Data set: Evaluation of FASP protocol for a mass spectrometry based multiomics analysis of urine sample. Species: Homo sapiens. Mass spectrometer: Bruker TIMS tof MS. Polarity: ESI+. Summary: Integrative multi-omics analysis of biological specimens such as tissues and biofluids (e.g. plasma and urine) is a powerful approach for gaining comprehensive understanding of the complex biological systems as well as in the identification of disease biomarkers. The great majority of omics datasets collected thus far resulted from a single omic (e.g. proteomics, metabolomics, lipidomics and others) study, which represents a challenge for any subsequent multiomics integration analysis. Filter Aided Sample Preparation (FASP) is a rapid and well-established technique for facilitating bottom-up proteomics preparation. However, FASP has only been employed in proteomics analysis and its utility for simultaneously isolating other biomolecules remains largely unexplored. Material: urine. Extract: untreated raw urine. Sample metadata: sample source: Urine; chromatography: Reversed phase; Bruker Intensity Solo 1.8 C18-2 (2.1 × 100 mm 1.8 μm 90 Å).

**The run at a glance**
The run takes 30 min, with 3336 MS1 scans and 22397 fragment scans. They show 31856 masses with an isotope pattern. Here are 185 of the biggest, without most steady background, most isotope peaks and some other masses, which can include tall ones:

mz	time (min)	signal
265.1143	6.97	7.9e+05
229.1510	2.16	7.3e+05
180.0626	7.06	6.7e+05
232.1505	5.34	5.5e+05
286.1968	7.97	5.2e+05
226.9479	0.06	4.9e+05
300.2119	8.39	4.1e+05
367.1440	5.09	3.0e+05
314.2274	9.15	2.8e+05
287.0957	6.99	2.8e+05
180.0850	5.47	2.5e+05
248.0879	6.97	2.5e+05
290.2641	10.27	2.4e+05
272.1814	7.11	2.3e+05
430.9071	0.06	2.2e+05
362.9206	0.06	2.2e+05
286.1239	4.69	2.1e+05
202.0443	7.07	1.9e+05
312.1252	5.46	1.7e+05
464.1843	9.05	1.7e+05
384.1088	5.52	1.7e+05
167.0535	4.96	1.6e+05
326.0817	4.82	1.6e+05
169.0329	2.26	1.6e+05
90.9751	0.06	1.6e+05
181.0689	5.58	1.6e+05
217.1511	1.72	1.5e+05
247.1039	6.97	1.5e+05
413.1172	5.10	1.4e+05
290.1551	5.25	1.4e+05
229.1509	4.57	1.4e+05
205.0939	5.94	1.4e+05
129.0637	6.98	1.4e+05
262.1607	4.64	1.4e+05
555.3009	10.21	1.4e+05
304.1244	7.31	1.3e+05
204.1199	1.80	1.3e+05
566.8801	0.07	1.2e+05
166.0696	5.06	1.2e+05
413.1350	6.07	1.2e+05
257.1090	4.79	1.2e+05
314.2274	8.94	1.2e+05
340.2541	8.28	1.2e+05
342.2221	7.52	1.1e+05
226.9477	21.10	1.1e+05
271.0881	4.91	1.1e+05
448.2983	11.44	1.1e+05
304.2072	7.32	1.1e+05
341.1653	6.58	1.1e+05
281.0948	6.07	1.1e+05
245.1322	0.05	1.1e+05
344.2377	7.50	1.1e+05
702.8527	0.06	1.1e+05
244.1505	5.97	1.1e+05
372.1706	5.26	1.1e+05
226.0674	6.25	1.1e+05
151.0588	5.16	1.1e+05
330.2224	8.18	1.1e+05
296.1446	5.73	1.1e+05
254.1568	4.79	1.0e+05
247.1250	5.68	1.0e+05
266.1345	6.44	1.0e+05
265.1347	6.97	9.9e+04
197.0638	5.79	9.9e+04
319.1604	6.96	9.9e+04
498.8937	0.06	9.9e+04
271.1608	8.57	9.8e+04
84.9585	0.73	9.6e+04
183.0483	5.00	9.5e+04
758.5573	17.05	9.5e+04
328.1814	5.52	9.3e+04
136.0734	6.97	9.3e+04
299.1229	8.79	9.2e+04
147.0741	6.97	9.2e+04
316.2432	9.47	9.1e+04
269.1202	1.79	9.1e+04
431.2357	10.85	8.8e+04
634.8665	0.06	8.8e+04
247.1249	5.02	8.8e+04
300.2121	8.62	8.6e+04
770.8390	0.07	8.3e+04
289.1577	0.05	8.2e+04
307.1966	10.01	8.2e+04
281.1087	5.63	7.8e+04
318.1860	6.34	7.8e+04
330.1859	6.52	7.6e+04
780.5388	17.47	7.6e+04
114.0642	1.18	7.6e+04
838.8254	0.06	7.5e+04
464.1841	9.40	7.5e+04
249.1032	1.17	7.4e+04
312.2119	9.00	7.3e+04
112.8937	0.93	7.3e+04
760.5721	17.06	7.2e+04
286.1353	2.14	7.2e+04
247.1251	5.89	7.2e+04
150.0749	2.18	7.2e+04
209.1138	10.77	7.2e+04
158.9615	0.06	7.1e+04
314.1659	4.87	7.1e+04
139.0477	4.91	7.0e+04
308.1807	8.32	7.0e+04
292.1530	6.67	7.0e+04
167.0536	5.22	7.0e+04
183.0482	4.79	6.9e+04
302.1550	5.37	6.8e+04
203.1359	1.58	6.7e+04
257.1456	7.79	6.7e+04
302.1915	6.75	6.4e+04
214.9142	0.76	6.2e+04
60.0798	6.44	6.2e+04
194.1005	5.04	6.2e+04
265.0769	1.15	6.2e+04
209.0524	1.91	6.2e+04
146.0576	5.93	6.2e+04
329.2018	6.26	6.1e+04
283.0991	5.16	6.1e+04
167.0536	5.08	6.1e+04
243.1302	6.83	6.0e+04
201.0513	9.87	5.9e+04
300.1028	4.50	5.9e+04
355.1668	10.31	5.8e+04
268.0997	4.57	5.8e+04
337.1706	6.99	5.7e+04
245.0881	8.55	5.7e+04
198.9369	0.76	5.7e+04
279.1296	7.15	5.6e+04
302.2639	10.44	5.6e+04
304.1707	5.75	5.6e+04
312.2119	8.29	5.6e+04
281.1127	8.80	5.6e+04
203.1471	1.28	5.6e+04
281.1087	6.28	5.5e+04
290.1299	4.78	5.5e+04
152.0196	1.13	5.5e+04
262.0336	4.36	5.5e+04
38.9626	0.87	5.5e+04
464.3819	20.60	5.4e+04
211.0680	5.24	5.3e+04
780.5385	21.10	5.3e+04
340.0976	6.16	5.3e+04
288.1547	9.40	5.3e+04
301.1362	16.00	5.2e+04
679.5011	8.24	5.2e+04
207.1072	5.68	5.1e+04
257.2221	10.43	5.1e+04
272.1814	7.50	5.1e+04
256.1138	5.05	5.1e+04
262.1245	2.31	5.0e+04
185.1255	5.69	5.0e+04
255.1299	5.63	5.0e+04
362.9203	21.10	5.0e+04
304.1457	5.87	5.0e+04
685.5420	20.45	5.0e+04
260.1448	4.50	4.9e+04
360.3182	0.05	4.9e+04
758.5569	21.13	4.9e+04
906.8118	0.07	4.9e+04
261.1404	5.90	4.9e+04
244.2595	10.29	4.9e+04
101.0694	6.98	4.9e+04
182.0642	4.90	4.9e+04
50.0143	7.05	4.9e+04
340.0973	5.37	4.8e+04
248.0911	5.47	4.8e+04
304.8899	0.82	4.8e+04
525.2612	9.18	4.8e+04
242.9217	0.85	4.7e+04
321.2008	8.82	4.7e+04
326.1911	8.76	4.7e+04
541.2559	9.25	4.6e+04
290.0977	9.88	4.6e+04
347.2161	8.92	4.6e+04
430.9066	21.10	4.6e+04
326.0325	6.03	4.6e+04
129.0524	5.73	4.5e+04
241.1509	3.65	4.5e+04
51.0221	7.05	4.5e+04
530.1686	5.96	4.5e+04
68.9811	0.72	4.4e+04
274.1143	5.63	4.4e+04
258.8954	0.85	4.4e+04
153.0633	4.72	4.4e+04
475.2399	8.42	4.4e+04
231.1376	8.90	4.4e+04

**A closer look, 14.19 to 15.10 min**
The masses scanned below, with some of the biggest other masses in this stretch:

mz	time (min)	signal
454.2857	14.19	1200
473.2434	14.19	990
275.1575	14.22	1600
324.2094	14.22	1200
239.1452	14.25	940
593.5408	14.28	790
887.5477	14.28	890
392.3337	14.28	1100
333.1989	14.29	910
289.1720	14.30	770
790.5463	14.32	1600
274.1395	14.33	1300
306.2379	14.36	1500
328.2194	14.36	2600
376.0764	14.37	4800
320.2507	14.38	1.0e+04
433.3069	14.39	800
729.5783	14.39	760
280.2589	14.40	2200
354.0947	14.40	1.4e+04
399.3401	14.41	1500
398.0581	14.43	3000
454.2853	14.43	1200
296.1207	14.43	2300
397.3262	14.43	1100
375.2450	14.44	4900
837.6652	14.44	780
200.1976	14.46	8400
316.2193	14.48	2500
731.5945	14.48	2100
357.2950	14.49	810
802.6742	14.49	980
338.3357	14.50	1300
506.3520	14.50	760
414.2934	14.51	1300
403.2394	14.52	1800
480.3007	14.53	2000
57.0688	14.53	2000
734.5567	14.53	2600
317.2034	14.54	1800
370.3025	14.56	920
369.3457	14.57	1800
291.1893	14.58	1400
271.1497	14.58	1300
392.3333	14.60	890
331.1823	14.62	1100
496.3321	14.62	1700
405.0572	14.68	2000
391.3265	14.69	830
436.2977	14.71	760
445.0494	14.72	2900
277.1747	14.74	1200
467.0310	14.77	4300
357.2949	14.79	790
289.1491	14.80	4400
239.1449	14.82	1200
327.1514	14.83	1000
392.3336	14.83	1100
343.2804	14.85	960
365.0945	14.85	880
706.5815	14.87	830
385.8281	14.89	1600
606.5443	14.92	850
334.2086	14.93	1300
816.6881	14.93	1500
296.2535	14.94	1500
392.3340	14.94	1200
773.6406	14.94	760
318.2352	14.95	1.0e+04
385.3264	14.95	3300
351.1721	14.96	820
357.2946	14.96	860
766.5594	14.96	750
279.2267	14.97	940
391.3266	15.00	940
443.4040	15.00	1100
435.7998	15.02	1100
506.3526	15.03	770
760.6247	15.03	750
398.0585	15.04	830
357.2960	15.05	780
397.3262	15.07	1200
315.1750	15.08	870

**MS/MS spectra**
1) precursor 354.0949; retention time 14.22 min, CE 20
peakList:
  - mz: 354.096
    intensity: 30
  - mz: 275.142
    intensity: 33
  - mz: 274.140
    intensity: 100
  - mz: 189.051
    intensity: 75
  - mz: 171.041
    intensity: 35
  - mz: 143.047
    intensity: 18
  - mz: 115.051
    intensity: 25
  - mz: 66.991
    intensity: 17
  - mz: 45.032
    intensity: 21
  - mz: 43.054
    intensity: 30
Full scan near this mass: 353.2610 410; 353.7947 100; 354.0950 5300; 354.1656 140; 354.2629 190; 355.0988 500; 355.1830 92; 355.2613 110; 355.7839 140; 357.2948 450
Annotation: Ion C16H20NO6S+, likely [M+H]+ of C16H19NO6S; structure open.

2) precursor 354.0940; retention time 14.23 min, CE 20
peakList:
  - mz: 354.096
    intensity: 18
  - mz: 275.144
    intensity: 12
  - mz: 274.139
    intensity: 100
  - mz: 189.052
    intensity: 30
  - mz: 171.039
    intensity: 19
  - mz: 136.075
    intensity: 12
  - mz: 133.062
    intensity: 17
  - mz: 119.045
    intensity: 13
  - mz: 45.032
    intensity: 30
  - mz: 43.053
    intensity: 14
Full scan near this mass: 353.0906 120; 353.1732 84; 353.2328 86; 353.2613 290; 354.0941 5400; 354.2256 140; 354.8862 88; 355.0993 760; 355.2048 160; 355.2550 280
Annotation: Composition C16H20NO6S+; not identified further. A better scan would help confirm this. Much of the strong signal is not assigned to this ion.

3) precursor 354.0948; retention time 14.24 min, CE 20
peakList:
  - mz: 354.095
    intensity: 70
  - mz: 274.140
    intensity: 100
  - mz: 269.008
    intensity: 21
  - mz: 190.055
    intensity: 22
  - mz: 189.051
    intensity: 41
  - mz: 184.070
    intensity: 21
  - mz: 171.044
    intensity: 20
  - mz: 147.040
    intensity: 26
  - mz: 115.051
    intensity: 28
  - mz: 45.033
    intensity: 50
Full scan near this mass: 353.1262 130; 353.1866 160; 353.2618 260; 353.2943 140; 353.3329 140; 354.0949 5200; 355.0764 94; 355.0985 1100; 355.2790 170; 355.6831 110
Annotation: Ion C16H20NO6S+, likely [M+H]+ of C16H19NO6S; structure open. A better scan would help confirm this. Estimated probability 0.88.
Annotated peaks:
- 354.095 = precursor
- 274.140 = C16H20NO3+ (SO3 lost)
- 269.008 = C11H9O6S+ (C5H11N lost)
- 189.051 = C11H9O3+
- 171.044 = C11H7O2+
- 45.033 = C2H5O+

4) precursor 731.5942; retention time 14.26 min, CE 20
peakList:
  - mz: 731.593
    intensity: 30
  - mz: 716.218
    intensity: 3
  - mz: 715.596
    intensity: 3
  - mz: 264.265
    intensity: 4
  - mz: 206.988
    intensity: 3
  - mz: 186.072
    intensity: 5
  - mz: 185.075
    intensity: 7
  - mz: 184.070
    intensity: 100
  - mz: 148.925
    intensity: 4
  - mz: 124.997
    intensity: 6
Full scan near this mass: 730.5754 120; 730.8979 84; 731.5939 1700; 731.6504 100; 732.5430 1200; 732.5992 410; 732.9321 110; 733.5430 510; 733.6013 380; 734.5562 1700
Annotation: Composition C41H84N2O6P+; not identified further. A better scan would help confirm this.

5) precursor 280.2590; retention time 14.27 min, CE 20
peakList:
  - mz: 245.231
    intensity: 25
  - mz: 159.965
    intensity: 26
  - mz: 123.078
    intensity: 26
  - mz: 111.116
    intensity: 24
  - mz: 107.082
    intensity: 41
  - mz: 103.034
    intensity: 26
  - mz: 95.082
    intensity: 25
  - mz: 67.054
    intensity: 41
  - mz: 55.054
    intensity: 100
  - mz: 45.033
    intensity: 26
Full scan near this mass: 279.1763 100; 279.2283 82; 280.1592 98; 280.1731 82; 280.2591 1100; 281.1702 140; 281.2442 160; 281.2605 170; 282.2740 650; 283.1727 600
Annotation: Tentative composition C18H34NO+. Estimated probability 0.76.
Annotated peaks:
- 123.078 = C8H11O+
- 111.116 = C8H15+
- 67.054 = C5H7+
- 55.054 = C4H7+
- 45.033 = C2H5O+

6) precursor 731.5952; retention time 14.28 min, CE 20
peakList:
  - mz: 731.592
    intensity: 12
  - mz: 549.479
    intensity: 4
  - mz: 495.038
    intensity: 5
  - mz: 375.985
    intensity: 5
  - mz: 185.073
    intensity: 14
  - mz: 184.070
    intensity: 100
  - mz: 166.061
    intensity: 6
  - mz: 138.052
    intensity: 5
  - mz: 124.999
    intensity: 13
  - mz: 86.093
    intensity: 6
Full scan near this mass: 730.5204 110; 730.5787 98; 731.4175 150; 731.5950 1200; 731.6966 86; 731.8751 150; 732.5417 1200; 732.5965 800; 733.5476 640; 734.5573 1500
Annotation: Composition C41H84N2O6P+; not identified further.

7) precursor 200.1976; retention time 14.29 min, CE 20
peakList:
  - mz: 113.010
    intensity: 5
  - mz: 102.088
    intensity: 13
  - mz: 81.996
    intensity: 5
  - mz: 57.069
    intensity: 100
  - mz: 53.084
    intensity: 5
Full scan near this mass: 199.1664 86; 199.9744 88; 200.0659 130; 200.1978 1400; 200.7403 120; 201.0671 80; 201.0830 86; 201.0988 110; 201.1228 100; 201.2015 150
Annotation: Tentative composition C12H26NO+. Estimated probability 0.54.
Annotated peaks:
- 57.069 = C4H9+

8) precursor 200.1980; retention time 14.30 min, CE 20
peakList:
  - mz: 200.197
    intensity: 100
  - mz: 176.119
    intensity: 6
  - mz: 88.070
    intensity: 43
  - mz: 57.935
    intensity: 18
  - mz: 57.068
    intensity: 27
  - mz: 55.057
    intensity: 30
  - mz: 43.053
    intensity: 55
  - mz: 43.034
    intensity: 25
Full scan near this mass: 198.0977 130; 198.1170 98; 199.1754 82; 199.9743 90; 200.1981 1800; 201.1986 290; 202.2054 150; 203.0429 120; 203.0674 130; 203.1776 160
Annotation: Composition C12H26NO+; not identified further. A better scan would help confirm this.

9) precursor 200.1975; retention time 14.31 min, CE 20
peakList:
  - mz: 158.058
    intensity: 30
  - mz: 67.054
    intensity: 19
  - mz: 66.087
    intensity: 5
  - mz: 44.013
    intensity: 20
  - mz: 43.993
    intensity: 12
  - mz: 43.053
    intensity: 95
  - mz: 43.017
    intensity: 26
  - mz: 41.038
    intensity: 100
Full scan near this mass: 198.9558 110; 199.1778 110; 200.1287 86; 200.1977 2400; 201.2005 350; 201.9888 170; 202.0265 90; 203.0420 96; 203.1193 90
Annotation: Ion C12H26NO+, likely [M+H]+ of C12H25NO; structure open. A better scan would help confirm this. Estimated probability 0.82.
Annotated peaks:
- 67.054 = C5H7+
- 44.013 = CH2NO+
- 43.053 = C3H7+
- 43.017 = C2H3O+
- 41.038 = C3H5+
Structure candidates for C12H25NO [M+H]+, most likely first:
- Dodecanamide, CCCCCCCCCCCC(N)=O 8%
- something else 92%

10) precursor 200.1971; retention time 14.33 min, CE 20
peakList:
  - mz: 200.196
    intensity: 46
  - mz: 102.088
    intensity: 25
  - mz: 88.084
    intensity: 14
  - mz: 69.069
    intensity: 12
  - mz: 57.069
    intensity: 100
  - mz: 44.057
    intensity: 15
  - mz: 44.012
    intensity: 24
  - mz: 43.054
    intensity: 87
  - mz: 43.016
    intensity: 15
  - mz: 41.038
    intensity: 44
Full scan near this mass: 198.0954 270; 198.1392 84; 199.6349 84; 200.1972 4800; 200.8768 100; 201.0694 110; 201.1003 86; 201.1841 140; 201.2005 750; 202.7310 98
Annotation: Ion C12H26NO+, likely [M+H]+ of C12H25NO; structure open. Estimated probability 0.97.
Annotated peaks:
- 69.069 = C5H9+
- 57.069 = C4H9+
- 44.012 = CH2NO+
- 43.054 = C3H7+
- 43.016 = C2H3O+
- 41.038 = C3H5+
Structure candidates for C12H25NO [M+H]+, most likely first:
- Dodecanamide, CCCCCCCCCCCC(N)=O 10%
- something else 90%

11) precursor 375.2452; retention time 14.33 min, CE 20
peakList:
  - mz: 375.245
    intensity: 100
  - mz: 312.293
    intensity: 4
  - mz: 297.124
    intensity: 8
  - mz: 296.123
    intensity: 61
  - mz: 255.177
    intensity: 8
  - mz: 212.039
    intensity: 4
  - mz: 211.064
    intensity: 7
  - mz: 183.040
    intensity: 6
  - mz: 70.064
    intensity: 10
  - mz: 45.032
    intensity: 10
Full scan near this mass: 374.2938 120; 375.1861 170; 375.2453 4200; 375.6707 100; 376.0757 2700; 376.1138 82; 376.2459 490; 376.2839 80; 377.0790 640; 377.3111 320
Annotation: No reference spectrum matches. Formula: undetermined. Fragments with one fitting formula: 70.064 C4H8N+, 45.032 C2H5O+. Possible markers: 70.064 (proline immonium).

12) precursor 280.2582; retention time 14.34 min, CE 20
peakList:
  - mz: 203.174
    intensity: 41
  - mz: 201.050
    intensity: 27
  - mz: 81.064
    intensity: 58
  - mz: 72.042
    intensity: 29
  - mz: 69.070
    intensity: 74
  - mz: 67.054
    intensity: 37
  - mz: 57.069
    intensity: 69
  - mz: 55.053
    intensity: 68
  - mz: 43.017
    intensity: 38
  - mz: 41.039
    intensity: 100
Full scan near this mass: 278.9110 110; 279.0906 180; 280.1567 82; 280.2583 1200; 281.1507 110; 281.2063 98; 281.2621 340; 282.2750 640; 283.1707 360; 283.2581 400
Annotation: Tentative composition C18H34NO+. A better scan would help confirm this. Estimated probability 0.73.
Annotated peaks:
- 72.042 = C3H6NO+
- 69.070 = C5H9+
- 67.054 = C5H7+
- 57.069 = C4H9+
- 55.053 = C4H7+
- 43.017 = C2H3O+
- 41.039 = C3H5+

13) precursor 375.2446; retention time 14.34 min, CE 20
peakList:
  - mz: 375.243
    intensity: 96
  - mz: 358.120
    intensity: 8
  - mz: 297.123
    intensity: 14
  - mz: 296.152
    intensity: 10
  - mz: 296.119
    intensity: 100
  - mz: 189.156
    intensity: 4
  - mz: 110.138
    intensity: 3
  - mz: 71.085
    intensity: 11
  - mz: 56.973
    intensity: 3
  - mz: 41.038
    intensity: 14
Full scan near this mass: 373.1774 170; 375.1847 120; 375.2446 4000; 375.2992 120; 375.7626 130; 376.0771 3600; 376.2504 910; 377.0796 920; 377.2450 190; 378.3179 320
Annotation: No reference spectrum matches. Formula: undetermined. Fragments with one fitting formula: 71.085 C5H11+, 41.038 C3H5+.

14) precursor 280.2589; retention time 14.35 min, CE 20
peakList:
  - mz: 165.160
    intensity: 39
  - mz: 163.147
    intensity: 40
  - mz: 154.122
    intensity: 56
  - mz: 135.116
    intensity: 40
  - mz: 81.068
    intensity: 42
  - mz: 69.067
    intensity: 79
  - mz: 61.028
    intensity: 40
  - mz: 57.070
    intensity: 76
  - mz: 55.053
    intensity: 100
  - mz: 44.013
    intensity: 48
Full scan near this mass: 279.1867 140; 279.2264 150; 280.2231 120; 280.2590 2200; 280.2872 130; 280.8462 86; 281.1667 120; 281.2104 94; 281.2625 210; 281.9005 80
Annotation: Tentative composition C18H34NO+. A better scan would help confirm this. Estimated probability 0.74.
Annotated peaks:
- 163.147 = C12H19+
- 154.122 = C9H16NO+
- 135.116 = C10H15+
- 57.070 = C4H9+
- 55.053 = C4H7+
- 44.013 = CH2NO+

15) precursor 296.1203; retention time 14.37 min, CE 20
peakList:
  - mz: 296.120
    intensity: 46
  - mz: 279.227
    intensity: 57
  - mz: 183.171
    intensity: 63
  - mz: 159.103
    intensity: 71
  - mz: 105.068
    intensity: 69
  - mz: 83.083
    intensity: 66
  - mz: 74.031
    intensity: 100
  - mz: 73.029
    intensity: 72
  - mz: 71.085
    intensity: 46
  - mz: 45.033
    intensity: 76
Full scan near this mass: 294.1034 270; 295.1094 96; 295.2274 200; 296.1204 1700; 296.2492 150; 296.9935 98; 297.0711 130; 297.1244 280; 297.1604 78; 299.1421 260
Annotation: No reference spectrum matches. Formula: undetermined. Fragments with one fitting formula: 73.029 C3H5O2+, 71.085 C5H11+, 45.033 C2H5O+.

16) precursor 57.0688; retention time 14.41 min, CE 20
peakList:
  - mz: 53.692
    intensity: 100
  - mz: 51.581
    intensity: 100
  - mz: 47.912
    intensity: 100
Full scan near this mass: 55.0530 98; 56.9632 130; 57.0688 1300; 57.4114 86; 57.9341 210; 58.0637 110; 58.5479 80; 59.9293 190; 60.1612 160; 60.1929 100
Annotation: Composition C4H9+; not identified further. May be an in-source fragment. Much of the strong signal is not assigned to this ion.

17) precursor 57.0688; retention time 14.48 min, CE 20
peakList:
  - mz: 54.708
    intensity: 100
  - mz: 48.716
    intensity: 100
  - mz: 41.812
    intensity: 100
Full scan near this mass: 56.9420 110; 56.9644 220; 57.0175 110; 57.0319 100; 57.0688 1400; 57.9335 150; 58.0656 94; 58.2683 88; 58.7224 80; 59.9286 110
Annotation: Tentative composition C4H9+. May be an in-source fragment. Much of the strong signal is not assigned to this ion.

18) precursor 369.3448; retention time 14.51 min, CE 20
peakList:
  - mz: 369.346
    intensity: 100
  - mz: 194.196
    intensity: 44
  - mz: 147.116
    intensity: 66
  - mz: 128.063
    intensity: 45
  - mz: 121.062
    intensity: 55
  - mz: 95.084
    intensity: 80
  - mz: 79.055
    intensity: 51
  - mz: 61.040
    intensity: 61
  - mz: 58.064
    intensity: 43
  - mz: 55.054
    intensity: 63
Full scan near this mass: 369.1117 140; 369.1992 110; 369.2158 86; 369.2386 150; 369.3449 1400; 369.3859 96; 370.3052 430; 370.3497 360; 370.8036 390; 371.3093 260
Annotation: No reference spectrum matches. Formula candidates: C22H45N2O2+, score 0.71. Top candidate: [M+H]+ of C22H44N2O2. Under C22H45N2O2+: fragment formulas: 147.116 C11H15+, 121.062 C8H9O+, 95.084 C7H11+, 79.055 C6H7+, 58.064 C3H8N+, 55.054 C4H7+.

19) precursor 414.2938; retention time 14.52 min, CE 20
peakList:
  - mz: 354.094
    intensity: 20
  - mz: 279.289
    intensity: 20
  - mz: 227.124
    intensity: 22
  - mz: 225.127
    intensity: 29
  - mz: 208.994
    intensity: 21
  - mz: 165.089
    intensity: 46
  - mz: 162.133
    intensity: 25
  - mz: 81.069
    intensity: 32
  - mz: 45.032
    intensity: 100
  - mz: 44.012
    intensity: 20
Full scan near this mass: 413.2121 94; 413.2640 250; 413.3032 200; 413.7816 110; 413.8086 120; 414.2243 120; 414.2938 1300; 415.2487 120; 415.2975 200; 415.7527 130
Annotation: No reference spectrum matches. Formula candidates: C21H40N3O5+, score 0.11. Fragments with one fitting formula: 45.032 C2H5O+.

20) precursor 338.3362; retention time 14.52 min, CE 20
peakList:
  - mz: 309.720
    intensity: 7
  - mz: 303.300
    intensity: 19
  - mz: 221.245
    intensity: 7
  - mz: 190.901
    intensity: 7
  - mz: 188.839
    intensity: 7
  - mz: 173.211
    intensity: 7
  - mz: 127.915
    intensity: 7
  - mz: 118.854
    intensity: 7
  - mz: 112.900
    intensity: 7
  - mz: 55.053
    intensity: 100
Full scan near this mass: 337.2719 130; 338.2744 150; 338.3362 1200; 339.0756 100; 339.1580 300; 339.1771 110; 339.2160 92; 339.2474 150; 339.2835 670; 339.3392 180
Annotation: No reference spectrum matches. Formula candidates: C22H44NO+, score 0.22. Mass differences fit H2O + NH3 to 303.300. Fragments with one fitting formula: 55.053 C4H7+.

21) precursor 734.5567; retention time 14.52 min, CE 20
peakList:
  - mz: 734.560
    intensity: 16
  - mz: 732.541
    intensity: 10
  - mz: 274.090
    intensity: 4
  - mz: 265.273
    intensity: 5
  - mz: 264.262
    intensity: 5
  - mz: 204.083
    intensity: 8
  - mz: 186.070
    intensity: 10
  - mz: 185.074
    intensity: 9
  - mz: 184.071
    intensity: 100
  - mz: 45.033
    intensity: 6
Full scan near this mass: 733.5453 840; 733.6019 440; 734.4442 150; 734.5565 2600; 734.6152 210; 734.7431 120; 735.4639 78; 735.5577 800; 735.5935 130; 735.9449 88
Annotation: A weak lead: PC 32:0, C40H80NO8P, [M+H]+. Estimated probability 0.56.
Annotated peaks:
- 734.560 = precursor
- 204.083 = C8H14NO5+
- 184.071 = C5H15NO4P+
- 45.033 = C2H5O+

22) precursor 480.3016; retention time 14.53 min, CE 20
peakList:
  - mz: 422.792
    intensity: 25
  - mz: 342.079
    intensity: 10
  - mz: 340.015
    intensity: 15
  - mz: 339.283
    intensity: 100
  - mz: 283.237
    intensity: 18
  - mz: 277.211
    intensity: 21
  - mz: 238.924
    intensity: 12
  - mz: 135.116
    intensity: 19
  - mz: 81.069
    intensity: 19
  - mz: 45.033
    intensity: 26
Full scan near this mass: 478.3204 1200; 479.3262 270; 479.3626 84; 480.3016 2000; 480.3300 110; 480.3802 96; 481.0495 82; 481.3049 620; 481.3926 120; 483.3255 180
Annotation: Tentative composition C23H47NO7P+. A better scan would help confirm this. Estimated probability 0.81.
Annotated peaks:
- 283.237 = C21H31+
- 135.116 = C10H15+
- 81.069 = C6H9+
- 45.033 = C2H5O+

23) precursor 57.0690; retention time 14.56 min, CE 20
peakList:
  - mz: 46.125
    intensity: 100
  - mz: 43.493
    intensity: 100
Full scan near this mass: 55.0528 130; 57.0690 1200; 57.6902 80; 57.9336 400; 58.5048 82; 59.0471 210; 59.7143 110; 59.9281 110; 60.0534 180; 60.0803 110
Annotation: Tentative composition C4H9+. May be an in-source fragment. Much of the strong signal is not assigned to this ion.

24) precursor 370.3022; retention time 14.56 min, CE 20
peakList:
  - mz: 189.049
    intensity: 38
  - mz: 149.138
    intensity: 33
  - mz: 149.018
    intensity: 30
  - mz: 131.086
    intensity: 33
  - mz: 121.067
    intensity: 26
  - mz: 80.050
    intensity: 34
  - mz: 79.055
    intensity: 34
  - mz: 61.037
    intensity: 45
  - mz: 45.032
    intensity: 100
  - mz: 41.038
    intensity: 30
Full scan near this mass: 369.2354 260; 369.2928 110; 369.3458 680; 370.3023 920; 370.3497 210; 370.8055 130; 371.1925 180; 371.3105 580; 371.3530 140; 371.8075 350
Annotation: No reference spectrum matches. Formula: undetermined. Fragments with one fitting formula: 149.138 C5H17N4O+, 80.050 C5H6N+, 79.055 C6H7+, 45.032 C2H5O+, 41.038 C3H5+.

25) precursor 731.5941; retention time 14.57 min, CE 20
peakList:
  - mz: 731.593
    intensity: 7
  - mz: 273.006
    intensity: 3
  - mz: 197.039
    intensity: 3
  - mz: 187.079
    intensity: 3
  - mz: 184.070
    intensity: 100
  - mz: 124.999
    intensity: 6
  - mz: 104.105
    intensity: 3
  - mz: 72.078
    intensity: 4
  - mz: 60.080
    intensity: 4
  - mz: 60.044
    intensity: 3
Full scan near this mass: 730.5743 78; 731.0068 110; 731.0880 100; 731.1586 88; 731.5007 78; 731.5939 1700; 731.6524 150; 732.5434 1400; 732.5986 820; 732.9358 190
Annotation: Composition C41H84N2O6P+; not identified further. A better scan would help confirm this.

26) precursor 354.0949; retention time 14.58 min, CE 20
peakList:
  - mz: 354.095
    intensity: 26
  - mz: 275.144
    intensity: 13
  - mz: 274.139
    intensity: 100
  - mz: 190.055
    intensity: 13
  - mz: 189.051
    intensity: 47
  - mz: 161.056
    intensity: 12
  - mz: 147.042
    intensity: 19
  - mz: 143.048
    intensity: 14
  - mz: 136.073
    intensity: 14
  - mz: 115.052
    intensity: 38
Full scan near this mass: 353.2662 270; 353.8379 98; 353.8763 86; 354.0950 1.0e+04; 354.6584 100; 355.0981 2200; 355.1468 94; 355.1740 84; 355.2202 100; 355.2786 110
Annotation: Ion C16H20NO6S+, likely [M+H]+ of C16H19NO6S; structure open. Estimated probability 0.90.
Annotated peaks:
- 354.095 = precursor
- 274.139 = C16H20NO3+ (SO3 lost)
- 147.042 = C9H7O2+
- 143.048 = C10H7O+
- 115.052 = C9H7+

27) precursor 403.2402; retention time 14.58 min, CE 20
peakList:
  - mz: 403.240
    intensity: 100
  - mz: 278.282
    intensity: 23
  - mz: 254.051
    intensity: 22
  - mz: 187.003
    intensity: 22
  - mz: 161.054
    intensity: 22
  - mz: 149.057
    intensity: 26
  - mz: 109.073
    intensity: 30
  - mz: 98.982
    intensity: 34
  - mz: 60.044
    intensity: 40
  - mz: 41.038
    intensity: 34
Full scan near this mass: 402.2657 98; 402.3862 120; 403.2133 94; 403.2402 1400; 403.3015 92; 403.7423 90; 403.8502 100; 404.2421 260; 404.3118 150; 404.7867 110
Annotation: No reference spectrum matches. Formula: undetermined. Fragments with one fitting formula: 60.044 C2H6NO+, 41.038 C3H5+.

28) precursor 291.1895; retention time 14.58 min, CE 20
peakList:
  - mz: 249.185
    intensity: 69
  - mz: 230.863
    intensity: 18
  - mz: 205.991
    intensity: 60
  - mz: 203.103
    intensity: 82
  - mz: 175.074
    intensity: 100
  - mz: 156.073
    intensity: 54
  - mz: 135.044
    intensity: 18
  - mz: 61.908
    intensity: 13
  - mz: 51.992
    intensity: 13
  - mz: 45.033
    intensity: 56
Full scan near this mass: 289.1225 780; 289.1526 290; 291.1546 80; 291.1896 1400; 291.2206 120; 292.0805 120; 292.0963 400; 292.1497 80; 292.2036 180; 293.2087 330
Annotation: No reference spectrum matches. Formula: undetermined. Fragments with one fitting formula: 45.033 C2H5O+.

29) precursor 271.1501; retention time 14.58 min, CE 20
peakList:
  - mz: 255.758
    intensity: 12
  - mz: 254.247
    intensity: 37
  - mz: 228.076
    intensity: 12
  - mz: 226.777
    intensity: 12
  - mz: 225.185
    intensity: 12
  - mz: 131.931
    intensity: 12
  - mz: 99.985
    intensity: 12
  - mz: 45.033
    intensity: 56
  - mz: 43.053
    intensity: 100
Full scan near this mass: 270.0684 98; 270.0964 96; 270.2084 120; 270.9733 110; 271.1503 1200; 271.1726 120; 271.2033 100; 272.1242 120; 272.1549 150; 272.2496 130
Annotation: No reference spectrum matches. Formula: undetermined. Fragments with one fitting formula: 45.033 C2H5O+, 43.053 C3H7+.

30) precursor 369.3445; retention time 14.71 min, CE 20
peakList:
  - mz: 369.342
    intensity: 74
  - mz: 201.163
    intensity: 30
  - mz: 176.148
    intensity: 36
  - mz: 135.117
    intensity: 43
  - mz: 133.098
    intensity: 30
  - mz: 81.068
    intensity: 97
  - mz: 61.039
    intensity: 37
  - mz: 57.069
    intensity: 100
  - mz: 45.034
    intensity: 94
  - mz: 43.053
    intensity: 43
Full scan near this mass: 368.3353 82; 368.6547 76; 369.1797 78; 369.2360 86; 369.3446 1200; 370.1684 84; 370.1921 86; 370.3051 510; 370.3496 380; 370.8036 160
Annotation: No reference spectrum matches. Formula candidates: C22H45N2O2+, score 0.72. Top candidate: [M+H]+ of C22H44N2O2. Under C22H45N2O2+: fragment formulas: 201.163 C15H21+, 135.117 C10H15+, 133.098 C5H13N2O2+, 81.068 C6H9+, 57.069 C4H9+, 45.034 C2H5O+, 43.053 C3H7+.

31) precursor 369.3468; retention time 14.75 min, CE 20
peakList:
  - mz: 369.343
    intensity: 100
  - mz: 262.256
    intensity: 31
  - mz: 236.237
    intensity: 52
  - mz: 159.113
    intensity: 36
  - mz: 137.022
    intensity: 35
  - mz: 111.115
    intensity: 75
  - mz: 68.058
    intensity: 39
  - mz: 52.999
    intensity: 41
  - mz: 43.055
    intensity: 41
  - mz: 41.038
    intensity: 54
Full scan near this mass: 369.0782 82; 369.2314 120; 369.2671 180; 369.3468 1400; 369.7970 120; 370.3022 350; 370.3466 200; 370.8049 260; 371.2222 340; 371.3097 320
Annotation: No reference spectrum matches. Formula candidates: C22H45N2O2+, score 0.28. Fragments with one fitting formula: 111.115 C8H15+, 43.055 C3H7+, 41.038 C3H5+.

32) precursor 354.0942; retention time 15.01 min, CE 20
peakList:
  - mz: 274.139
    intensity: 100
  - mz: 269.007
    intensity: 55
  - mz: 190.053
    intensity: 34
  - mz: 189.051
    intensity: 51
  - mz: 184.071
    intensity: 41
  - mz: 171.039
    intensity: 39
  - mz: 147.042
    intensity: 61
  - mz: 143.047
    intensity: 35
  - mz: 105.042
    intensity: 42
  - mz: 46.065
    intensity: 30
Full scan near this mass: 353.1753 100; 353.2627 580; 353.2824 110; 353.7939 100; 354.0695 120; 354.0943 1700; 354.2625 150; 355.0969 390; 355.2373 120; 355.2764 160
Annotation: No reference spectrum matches. Formula candidates: C11H20N3O8S+, score 0.19. Mass differences fit SO3 to 274.139. Fragments with one fitting formula: 46.065 C2H8N+.

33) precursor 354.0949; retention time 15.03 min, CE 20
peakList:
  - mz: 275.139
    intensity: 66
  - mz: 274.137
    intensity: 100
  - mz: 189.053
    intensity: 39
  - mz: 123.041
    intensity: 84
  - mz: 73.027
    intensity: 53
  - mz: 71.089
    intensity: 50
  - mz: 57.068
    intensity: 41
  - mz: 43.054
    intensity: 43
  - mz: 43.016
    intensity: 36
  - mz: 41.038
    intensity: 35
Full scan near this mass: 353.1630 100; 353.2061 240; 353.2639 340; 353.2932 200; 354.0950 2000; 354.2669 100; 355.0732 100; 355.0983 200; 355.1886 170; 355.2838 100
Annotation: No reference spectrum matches. Formula: undetermined. Mass differences fit SO3 to 274.137. Fragments with one fitting formula: 73.027 C3H5O2+, 57.068 C4H9+, 43.054 C3H7+, 41.038 C3H5+.

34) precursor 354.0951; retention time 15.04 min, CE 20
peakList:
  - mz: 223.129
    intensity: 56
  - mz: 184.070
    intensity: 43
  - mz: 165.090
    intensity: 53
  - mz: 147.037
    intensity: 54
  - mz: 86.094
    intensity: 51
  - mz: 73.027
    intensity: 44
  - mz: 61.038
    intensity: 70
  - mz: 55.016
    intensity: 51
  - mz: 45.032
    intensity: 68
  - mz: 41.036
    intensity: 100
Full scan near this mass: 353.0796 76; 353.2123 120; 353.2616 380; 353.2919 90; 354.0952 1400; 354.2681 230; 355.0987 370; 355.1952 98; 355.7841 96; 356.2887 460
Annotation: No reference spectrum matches. Formula: undetermined. Fragments with one fitting formula: 86.094 C5H12N+, 73.027 C3H5O2+, 55.016 C3H3O+, 45.032 C2H5O+. Possible markers: 86.094 (leucine or isoleucine immonium).

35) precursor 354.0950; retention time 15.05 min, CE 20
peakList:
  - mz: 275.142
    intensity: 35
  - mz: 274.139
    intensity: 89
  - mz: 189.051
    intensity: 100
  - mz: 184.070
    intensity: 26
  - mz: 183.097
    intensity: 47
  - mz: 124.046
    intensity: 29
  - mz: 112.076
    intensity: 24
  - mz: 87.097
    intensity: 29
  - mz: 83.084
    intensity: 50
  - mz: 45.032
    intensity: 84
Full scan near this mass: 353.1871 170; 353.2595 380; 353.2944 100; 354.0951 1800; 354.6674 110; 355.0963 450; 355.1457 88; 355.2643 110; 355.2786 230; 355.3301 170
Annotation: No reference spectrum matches. Formula: undetermined. Mass differences fit SO3 to 274.139. Fragments with one fitting formula: 83.084 C6H11+, 45.032 C2H5O+.

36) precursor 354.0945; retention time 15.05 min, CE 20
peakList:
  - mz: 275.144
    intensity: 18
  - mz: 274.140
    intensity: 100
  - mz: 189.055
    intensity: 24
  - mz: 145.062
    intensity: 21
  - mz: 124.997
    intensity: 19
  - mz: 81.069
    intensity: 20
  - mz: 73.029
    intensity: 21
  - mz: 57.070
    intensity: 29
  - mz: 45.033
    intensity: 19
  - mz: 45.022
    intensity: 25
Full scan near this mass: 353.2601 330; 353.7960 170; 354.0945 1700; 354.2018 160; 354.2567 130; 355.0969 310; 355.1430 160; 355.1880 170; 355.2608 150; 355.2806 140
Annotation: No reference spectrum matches. Formula candidates: C11H20N3O8S+, score 0.17. Mass differences fit SO3 to 274.140. Fragments with one fitting formula: 73.029 C3H5O2+, 57.070 C4H9+, 45.033 C2H5O+.

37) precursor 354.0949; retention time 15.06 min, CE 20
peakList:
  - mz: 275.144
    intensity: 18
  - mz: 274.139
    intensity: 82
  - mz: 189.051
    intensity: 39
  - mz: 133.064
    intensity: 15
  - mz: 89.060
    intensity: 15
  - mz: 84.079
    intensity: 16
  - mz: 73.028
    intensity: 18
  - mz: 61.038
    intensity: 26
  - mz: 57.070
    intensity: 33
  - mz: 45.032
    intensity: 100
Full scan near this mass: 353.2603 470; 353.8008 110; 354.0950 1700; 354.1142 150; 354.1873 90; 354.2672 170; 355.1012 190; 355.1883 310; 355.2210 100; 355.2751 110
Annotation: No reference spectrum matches. Formula candidates: C11H20N3O8S+, score 0.26. Mass differences fit SO3 to 274.139. Fragments with one fitting formula: 89.060 C4H9O2+, 84.079 C5H10N+, 73.028 C3H5O2+, 57.070 C4H9+, 45.032 C2H5O+. Possible markers: 84.079 (lysine or pipecolate immonium).

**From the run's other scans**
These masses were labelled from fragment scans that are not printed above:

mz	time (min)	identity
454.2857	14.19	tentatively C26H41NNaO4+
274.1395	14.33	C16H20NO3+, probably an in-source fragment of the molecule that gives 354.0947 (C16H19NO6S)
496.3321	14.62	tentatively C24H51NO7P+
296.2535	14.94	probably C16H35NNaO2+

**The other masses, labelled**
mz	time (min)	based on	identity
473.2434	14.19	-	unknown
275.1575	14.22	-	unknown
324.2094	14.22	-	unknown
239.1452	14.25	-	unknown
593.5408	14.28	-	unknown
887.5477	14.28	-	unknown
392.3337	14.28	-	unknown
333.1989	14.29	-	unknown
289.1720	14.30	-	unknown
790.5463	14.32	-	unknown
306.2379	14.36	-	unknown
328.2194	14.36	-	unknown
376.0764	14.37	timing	probably [M+Na]+ of the molecule that gives 354.0947 (C16H19NO6S)
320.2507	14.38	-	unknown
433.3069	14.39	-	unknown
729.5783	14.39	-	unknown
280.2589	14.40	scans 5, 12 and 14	tentatively C18H34NO+
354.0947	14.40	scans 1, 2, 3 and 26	probably C16H19NO6S [M+H]+
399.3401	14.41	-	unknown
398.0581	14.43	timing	probably [M+2Na-H]+ of the molecule that gives 354.0947 (C16H19NO6S)
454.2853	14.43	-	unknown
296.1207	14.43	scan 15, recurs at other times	unknown (perhaps background, or a peak's tail)
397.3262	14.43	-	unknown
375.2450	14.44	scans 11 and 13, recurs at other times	unknown (perhaps background, or a peak's tail)
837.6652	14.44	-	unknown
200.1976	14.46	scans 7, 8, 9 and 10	probably C12H25NO [M+H]+
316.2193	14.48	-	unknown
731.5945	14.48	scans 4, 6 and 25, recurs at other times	probably C41H84N2O6P+ (perhaps background, or a peak's tail)
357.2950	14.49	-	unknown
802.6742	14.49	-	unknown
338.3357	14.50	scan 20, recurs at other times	unknown (perhaps background, or a peak's tail)
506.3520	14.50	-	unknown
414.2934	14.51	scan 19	unknown
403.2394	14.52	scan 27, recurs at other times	unknown (perhaps background, or a peak's tail)
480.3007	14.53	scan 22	tentatively C23H47NO7P+
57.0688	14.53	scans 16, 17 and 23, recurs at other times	probably C4H9+ (the spectrum may be mixed) (perhaps background, or a peak's tail)
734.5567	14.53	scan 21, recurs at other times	tentatively PC 32:0, C40H80NO8P [M+H]+ (perhaps background, or a peak's tail)
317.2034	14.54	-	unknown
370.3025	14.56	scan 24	unknown
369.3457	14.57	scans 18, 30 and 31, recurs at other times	unknown (perhaps background, or a peak's tail)
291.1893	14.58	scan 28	unknown
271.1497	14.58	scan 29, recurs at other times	unknown (perhaps background, or a peak's tail)
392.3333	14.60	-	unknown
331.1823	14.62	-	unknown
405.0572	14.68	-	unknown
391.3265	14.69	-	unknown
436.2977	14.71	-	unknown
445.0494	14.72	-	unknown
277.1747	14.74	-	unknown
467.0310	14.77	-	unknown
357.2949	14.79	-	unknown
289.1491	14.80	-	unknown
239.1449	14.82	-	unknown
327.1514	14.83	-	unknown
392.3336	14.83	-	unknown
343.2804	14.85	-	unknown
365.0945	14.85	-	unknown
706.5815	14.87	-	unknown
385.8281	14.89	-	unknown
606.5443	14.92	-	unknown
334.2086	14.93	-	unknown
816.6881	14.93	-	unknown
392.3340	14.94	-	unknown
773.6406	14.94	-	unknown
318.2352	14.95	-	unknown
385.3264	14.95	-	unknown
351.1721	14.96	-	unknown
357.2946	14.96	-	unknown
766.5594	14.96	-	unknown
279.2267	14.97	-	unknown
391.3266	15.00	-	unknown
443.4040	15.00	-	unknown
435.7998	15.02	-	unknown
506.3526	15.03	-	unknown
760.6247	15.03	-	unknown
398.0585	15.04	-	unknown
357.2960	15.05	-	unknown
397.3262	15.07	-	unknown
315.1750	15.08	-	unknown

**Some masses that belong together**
- At 14.40 min, 4 masses probably come from one molecule, C16H19NO6S: 354.0947 [M+H]+, 376.0764 [M+Na]+, 398.0581 [M+2Na-H]+ and 274.1395 fragment.